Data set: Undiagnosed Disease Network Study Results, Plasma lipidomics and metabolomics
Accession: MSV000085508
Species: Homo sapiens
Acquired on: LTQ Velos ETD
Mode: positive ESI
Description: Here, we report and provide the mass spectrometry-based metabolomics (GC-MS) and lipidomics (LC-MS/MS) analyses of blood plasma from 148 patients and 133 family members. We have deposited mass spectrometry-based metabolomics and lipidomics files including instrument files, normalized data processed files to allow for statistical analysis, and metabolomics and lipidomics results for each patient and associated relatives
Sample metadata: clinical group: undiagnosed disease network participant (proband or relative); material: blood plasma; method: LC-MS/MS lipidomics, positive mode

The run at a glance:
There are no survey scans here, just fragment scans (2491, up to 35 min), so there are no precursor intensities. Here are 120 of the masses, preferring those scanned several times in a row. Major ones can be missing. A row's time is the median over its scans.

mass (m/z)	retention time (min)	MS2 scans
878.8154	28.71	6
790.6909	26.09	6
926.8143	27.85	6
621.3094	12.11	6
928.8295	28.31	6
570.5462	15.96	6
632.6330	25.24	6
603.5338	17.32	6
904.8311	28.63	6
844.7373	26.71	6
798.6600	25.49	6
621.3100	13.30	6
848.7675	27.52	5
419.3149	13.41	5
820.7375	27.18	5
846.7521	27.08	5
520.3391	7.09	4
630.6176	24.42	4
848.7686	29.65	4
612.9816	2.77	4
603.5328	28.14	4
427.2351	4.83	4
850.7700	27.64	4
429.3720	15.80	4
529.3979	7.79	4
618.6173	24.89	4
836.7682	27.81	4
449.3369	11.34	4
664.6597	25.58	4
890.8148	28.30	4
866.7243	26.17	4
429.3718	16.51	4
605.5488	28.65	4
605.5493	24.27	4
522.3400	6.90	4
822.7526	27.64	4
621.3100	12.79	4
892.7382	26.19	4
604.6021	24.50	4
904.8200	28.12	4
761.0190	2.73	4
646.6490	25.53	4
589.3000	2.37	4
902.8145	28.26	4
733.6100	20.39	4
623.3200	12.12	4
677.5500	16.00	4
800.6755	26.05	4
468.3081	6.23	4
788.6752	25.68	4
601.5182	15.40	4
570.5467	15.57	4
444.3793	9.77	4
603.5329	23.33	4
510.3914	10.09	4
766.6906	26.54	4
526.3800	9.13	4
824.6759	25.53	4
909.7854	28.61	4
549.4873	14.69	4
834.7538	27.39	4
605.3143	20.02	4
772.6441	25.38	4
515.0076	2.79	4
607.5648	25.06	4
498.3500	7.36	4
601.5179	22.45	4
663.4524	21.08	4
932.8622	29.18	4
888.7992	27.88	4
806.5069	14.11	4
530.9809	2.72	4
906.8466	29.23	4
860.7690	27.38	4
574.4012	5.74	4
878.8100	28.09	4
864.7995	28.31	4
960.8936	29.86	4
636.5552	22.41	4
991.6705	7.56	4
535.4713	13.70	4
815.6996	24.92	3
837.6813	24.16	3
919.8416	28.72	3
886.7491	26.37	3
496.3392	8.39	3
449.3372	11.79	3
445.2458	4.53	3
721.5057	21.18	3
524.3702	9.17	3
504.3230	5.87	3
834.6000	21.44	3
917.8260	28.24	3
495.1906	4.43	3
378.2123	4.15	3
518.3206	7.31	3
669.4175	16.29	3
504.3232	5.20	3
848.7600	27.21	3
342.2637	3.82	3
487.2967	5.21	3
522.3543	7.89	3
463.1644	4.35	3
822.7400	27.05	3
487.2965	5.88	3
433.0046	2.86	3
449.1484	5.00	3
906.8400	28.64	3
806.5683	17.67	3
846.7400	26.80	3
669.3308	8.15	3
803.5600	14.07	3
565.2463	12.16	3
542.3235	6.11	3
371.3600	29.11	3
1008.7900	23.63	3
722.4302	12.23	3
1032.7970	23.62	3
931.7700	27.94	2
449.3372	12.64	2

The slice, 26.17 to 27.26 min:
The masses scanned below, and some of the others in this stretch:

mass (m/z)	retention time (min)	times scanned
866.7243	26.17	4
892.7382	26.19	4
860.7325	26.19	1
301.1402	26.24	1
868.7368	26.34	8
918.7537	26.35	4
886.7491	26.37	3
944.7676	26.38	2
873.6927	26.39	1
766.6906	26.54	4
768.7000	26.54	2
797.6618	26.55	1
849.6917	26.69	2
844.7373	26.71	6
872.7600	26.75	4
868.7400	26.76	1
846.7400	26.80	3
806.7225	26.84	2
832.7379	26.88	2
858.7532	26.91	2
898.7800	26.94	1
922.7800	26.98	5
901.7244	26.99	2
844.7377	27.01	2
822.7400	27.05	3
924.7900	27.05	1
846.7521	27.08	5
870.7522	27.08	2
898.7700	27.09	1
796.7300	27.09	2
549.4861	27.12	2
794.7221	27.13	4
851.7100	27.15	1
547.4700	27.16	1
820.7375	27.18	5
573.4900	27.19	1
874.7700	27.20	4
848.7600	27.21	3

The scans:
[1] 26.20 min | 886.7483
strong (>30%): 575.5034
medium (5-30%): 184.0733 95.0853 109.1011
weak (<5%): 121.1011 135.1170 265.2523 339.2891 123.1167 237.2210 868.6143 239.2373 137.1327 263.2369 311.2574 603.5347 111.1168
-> C55H100NO7+; most likely C55H96O7 as [M+NH4]+. No structure assigned.
Peak formulas, by exact mass: 95.0853: C7H11+; 109.1011: C8H13+; 121.1011: C9H13+; 135.1170: C10H15+; 265.2523: C18H33O+; 575.5034: C37H67O4+

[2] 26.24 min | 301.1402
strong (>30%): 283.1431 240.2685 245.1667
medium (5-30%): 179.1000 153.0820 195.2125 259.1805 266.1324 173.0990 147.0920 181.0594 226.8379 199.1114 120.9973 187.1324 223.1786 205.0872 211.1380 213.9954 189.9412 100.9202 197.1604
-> Ion formula probably C16H22NaO4+. A better scan would help confirm this.

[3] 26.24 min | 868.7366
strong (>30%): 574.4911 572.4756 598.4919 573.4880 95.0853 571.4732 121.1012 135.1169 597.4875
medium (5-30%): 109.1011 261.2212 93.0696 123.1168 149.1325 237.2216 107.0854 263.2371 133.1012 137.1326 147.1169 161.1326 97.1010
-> [M+NH4]+ of TG 52:6, C55H94O6 (rule-based lipid annotation).
Peak formulas, by exact mass: 93.0696: C7H9+; 95.0853: C7H11+; 97.1010: C7H13+; 107.0854: C8H11+; 109.1011: C8H13+; 121.1012: C9H13+; 123.1168: C9H15+; 133.1012: C10H13+; 135.1169: C10H15+; 137.1326: C10H17+; 147.1169: C11H15+; 149.1325: C11H17+; 161.1326: C12H17+; 237.2216: C16H29O+; 261.2212: C18H29O+; 263.2371: C18H31O+; 571.4732: C37H63O4+; 573.4880: C37H65O4+; 597.4875: C39H65O4+

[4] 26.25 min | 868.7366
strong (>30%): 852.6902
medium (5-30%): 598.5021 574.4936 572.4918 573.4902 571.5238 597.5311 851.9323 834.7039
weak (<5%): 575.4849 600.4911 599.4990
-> The ion is C55H98NO6+.

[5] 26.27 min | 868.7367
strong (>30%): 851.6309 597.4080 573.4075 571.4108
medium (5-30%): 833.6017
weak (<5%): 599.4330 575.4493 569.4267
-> Ion formula probably C55H98NO6+. A better scan would help confirm this. Some main peaks are unassigned, so the spectrum may be mixed.

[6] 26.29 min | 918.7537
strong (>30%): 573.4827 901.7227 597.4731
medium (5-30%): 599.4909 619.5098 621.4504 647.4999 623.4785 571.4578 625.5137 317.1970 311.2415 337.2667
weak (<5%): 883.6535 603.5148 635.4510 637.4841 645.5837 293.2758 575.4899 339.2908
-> The ion is C59H100NO6+.

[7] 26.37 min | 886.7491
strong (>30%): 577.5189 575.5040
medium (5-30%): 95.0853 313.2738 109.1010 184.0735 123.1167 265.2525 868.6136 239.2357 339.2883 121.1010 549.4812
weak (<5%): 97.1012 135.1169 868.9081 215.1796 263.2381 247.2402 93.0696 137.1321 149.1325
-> Ion formula probably C55H100NO7+.
Peak formulas, by exact mass: 95.0853: C7H11+; 97.1012: C7H13+; 109.1010: C8H13+; 121.1010: C9H13+; 123.1167: C9H15+; 135.1169: C10H15+; 215.1796: C16H23+; 265.2525: C18H33O+; 313.2738: C19H37O3+; 339.2883: C21H39O3+; 575.5040: C37H67O4+; 577.5189: C37H69O4+

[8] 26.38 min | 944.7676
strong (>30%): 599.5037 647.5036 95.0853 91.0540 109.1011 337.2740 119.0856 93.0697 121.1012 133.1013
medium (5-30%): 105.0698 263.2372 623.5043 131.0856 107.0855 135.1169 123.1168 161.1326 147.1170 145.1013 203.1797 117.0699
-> triacylglycerol; TG 58:10; C61H98O6; [M+NH4]+.
Peak formulas, by exact mass: 91.0540: C7H7+; 93.0697: C7H9+; 95.0853: C7H11+; 105.0698: C8H9+; 107.0855: C8H11+; 109.1011: C8H13+; 117.0699: C9H9+; 119.0856: C9H11+; 121.1012: C9H13+; 123.1168: C9H15+; 131.0856: C10H11+; 133.1013: C10H13+; 135.1169: C10H15+; 145.1013: C11H13+; 147.1170: C11H15+; 161.1326: C12H17+; 203.1797: C15H23+; 263.2372: C18H31O+; 337.2740: C21H37O3+; 599.5037: C39H67O4+; 623.5043: C41H67O4+; 647.5036: C43H67O4+

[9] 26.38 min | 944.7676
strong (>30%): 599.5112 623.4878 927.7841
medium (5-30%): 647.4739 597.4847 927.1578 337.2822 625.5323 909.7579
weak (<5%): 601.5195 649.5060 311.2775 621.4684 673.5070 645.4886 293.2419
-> The ion is C61H102NO6+.

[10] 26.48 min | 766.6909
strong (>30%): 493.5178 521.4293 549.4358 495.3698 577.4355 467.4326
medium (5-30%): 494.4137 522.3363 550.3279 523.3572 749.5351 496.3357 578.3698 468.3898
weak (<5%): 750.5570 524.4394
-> Ion formula probably C47H92NO6+. A better scan would help confirm this. Some main peaks are unassigned, so the spectrum may be mixed.

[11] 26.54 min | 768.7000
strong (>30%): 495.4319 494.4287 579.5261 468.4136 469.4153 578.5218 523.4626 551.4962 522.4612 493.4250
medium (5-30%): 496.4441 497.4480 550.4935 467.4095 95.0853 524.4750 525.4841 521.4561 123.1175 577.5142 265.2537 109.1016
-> Ion formula probably C47H92NO6+. The selected precursor is its M+2 isotope peak.

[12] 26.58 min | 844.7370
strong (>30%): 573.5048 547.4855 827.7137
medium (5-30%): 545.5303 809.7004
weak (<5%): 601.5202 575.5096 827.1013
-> Ion formula probably C53H98NO6+.

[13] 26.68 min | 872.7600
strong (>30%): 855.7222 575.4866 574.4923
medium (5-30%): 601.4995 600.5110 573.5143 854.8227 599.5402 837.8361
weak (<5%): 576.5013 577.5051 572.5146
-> Ion formula probably C55H100NO6+. The selected precursor is its M+2 isotope peak.

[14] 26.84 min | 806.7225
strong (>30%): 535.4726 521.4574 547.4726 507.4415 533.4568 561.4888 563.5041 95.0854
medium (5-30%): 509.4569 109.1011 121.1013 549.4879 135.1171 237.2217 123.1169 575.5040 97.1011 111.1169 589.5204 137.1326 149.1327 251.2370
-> Lipid: TG 47:2 (C50H92O6, [M+NH4]+). Only the total of carbons and double bonds is known.
Peak formulas, by exact mass: 95.0854: C7H11+; 97.1011: C7H13+; 109.1011: C8H13+; 111.1169: C8H15+; 121.1013: C9H13+; 123.1169: C9H15+; 135.1171: C10H15+; 137.1326: C10H17+; 149.1327: C11H17+; 237.2217: C16H29O+; 251.2370: C17H31O+; 507.4415: C32H59O4+; 509.4569: C32H61O4+; 521.4574: C33H61O4+; 533.4568: C34H61O4+; 535.4726: C34H63O4+; 547.4726: C35H63O4+; 549.4879: C35H65O4+; 561.4888: C36H65O4+; 563.5041: C36H67O4+; 575.5040: C37H67O4+; 589.5204: C38H69O4+

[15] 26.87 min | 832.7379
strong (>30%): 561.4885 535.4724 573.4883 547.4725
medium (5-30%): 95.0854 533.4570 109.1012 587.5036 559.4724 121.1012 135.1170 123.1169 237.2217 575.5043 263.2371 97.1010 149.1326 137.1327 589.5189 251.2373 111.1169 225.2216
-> Level 3: TG 49:3 | C52H94O6 | [M+NH4]+. Sum composition; the individual chains are not resolved.
Peak formulas, by exact mass: 95.0854: C7H11+; 97.1010: C7H13+; 109.1012: C8H13+; 111.1169: C8H15+; 121.1012: C9H13+; 123.1169: C9H15+; 135.1170: C10H15+; 137.1327: C10H17+; 149.1326: C11H17+; 225.2216: C15H29O+; 237.2217: C16H29O+; 251.2373: C17H31O+; 263.2371: C18H31O+; 533.4570: C34H61O4+; 535.4724: C34H63O4+; 547.4725: C35H63O4+; 559.4724: C36H63O4+; 561.4885: C36H65O4+; 573.4883: C37H65O4+; 575.5043: C37H67O4+; 587.5036: C38H67O4+; 589.5189: C38H69O4+

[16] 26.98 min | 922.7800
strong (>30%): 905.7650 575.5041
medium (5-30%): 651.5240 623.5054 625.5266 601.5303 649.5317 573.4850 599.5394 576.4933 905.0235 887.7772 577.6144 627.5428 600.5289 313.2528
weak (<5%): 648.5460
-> The ion is C59H104NO6+. A better scan would help confirm this.

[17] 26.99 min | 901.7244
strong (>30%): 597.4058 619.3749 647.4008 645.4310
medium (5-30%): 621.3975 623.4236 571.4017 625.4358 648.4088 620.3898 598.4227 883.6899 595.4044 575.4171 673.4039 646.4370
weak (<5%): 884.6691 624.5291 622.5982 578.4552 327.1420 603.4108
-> The ion is C57H98NaO6+. A better scan would help confirm this. Some main peaks are unassigned, so the spectrum may be mixed.

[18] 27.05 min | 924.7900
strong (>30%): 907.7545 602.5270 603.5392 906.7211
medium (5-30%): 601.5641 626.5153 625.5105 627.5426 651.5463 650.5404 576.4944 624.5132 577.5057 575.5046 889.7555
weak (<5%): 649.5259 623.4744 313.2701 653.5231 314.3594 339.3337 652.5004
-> The ion is C59H104NO6+. The selected precursor is its M+2 isotope peak.

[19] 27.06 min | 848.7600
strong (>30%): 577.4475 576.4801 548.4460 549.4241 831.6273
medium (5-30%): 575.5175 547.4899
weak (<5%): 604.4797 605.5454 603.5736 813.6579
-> Ion formula probably C53H100NO6+. The selected precursor is its M+2 isotope peak.

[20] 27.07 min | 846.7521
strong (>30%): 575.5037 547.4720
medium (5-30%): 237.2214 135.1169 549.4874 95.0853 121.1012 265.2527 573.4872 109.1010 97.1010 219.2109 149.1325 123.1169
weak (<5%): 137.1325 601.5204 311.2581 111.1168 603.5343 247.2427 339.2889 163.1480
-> [M+NH4]+ of TG 50:3, C53H96O6 (rule-based lipid annotation). Only the total of carbons and double bonds is known.
Peak formulas, by exact mass: 95.0853: C7H11+; 97.1010: C7H13+; 109.1010: C8H13+; 121.1012: C9H13+; 123.1169: C9H15+; 135.1169: C10H15+; 137.1325: C10H17+; 149.1325: C11H17+; 219.2109: C16H27+; 237.2214: C16H29O+; 265.2527: C18H33O+; 547.4720: C35H63O4+; 549.4874: C35H65O4+; 573.4872: C37H65O4+; 575.5037: C37H67O4+

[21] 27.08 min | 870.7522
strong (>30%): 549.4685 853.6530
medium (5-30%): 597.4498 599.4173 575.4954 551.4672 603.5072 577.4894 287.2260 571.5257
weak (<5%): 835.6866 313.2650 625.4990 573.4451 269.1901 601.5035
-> Ion formula probably C55H100NO6+. Some main peaks are unassigned, so the spectrum may be mixed.

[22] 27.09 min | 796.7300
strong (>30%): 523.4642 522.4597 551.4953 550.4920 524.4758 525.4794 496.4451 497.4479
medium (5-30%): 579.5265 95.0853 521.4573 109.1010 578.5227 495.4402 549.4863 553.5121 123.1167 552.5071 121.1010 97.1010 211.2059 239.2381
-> Ion formula probably C49H96NO6+. The selected precursor is its M+2 isotope peak.

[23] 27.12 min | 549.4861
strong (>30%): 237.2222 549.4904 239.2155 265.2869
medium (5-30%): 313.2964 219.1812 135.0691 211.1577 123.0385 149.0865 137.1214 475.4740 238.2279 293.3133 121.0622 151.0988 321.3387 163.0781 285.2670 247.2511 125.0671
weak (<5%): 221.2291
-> The ion is C35H65O4+. A better scan would help confirm this.

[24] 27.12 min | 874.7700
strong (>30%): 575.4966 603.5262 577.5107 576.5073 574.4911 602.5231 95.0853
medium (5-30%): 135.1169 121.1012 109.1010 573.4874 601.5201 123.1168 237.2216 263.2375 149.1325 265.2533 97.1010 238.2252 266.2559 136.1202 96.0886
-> Small ions: 149.1325 C11H17+, 135.1169 C10H15+, 123.1168 C9H15+, 121.1012 C9H13+, 109.1010 C8H13+, 97.1010 C7H13+, 95.0853 C7H11+. Formula: undetermined. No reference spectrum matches.

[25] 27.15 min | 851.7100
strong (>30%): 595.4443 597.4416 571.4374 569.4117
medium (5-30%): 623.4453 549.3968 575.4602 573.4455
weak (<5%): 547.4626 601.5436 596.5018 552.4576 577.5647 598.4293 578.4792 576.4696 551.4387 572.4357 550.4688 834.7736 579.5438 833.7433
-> Appears at about the same time as scan 20, and together they fit one molecule, C53H96O6, as [M+NH4]+ there and [M+Na]+ here. So this ion is probably C53H96NaO6+.

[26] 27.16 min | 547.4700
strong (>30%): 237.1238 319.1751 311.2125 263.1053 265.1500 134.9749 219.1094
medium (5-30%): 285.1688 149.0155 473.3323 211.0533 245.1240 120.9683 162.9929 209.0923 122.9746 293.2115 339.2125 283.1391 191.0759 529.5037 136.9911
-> Ion formula probably C35H63O4+. A better scan would help confirm this. Some main peaks are unassigned, so the spectrum may be mixed.

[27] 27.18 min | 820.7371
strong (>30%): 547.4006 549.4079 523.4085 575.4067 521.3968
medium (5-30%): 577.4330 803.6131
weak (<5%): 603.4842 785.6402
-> The ion is C51H98NO6+. A better scan would help confirm this. Some main peaks are unassigned, so the spectrum may be mixed.

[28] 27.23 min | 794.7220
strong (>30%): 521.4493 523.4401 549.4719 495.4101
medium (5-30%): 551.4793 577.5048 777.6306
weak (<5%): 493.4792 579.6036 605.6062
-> Ion formula probably C49H96NO6+. Some main peaks are unassigned, so the spectrum may be mixed.

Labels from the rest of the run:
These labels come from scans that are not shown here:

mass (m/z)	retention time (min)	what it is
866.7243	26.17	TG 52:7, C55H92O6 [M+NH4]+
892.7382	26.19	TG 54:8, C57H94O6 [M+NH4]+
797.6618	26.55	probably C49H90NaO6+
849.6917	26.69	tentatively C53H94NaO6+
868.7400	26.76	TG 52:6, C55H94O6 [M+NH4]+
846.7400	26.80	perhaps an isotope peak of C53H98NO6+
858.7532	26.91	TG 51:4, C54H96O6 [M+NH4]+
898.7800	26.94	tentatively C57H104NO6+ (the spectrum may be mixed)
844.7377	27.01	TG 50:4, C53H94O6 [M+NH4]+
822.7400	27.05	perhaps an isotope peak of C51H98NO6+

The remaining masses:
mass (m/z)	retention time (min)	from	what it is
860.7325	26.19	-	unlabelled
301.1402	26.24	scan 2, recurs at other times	tentatively C16H22NaO4+ (perhaps background, or a peak's tail)
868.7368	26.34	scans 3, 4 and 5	TG 52:6, C55H94O6 [M+NH4]+
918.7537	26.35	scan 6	probably C59H100NO6+
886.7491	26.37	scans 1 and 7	probably C55H96O7 [M+NH4]+
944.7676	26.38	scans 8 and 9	TG 58:10, C61H98O6 [M+NH4]+
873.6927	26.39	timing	probably [M+Na]+ of the molecule that gives 868.7368 (TG 52:6)
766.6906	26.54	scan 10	tentatively C47H92NO6+ (the spectrum may be mixed)
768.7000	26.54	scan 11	perhaps an isotope peak of C47H92NO6+
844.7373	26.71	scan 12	tentatively C53H98NO6+
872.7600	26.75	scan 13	perhaps an isotope peak of C55H100NO6+
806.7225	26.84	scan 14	TG 47:2, C50H92O6 [M+NH4]+
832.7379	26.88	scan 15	TG 49:3, C52H94O6 [M+NH4]+
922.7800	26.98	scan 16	probably C59H104NO6+
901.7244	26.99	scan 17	probably C57H98NaO6+ (the spectrum may be mixed)
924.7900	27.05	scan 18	perhaps an isotope peak of C59H104NO6+
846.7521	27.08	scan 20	TG 50:3, C53H96O6 [M+NH4]+
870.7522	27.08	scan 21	tentatively C55H100NO6+ (the spectrum may be mixed)
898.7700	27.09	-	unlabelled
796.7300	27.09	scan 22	perhaps an isotope peak of C49H96NO6+
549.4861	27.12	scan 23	probably C35H65O4+
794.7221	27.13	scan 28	tentatively C49H96NO6+ (the spectrum may be mixed)
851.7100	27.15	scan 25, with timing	probably [M+Na]+ of the molecule that gives 846.7521 (TG 50:3)
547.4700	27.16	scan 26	tentatively C35H63O4+ (the spectrum may be mixed)
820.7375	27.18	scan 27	probably C51H98NO6+ (the spectrum may be mixed)
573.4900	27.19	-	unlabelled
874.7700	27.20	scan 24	unlabelled
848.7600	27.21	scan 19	perhaps an isotope peak of C53H100NO6+

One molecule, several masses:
- At 26.34 min, 2 masses probably come from one molecule, TG 52:6 (C55H94O6): 868.7368 [M+NH4]+ and 873.6927 [M+Na]+.
- At 27.08 min, 2 masses probably come from one molecule, TG 50:3 (C53H96O6): 846.7521 [M+NH4]+ and 851.7100 [M+Na]+.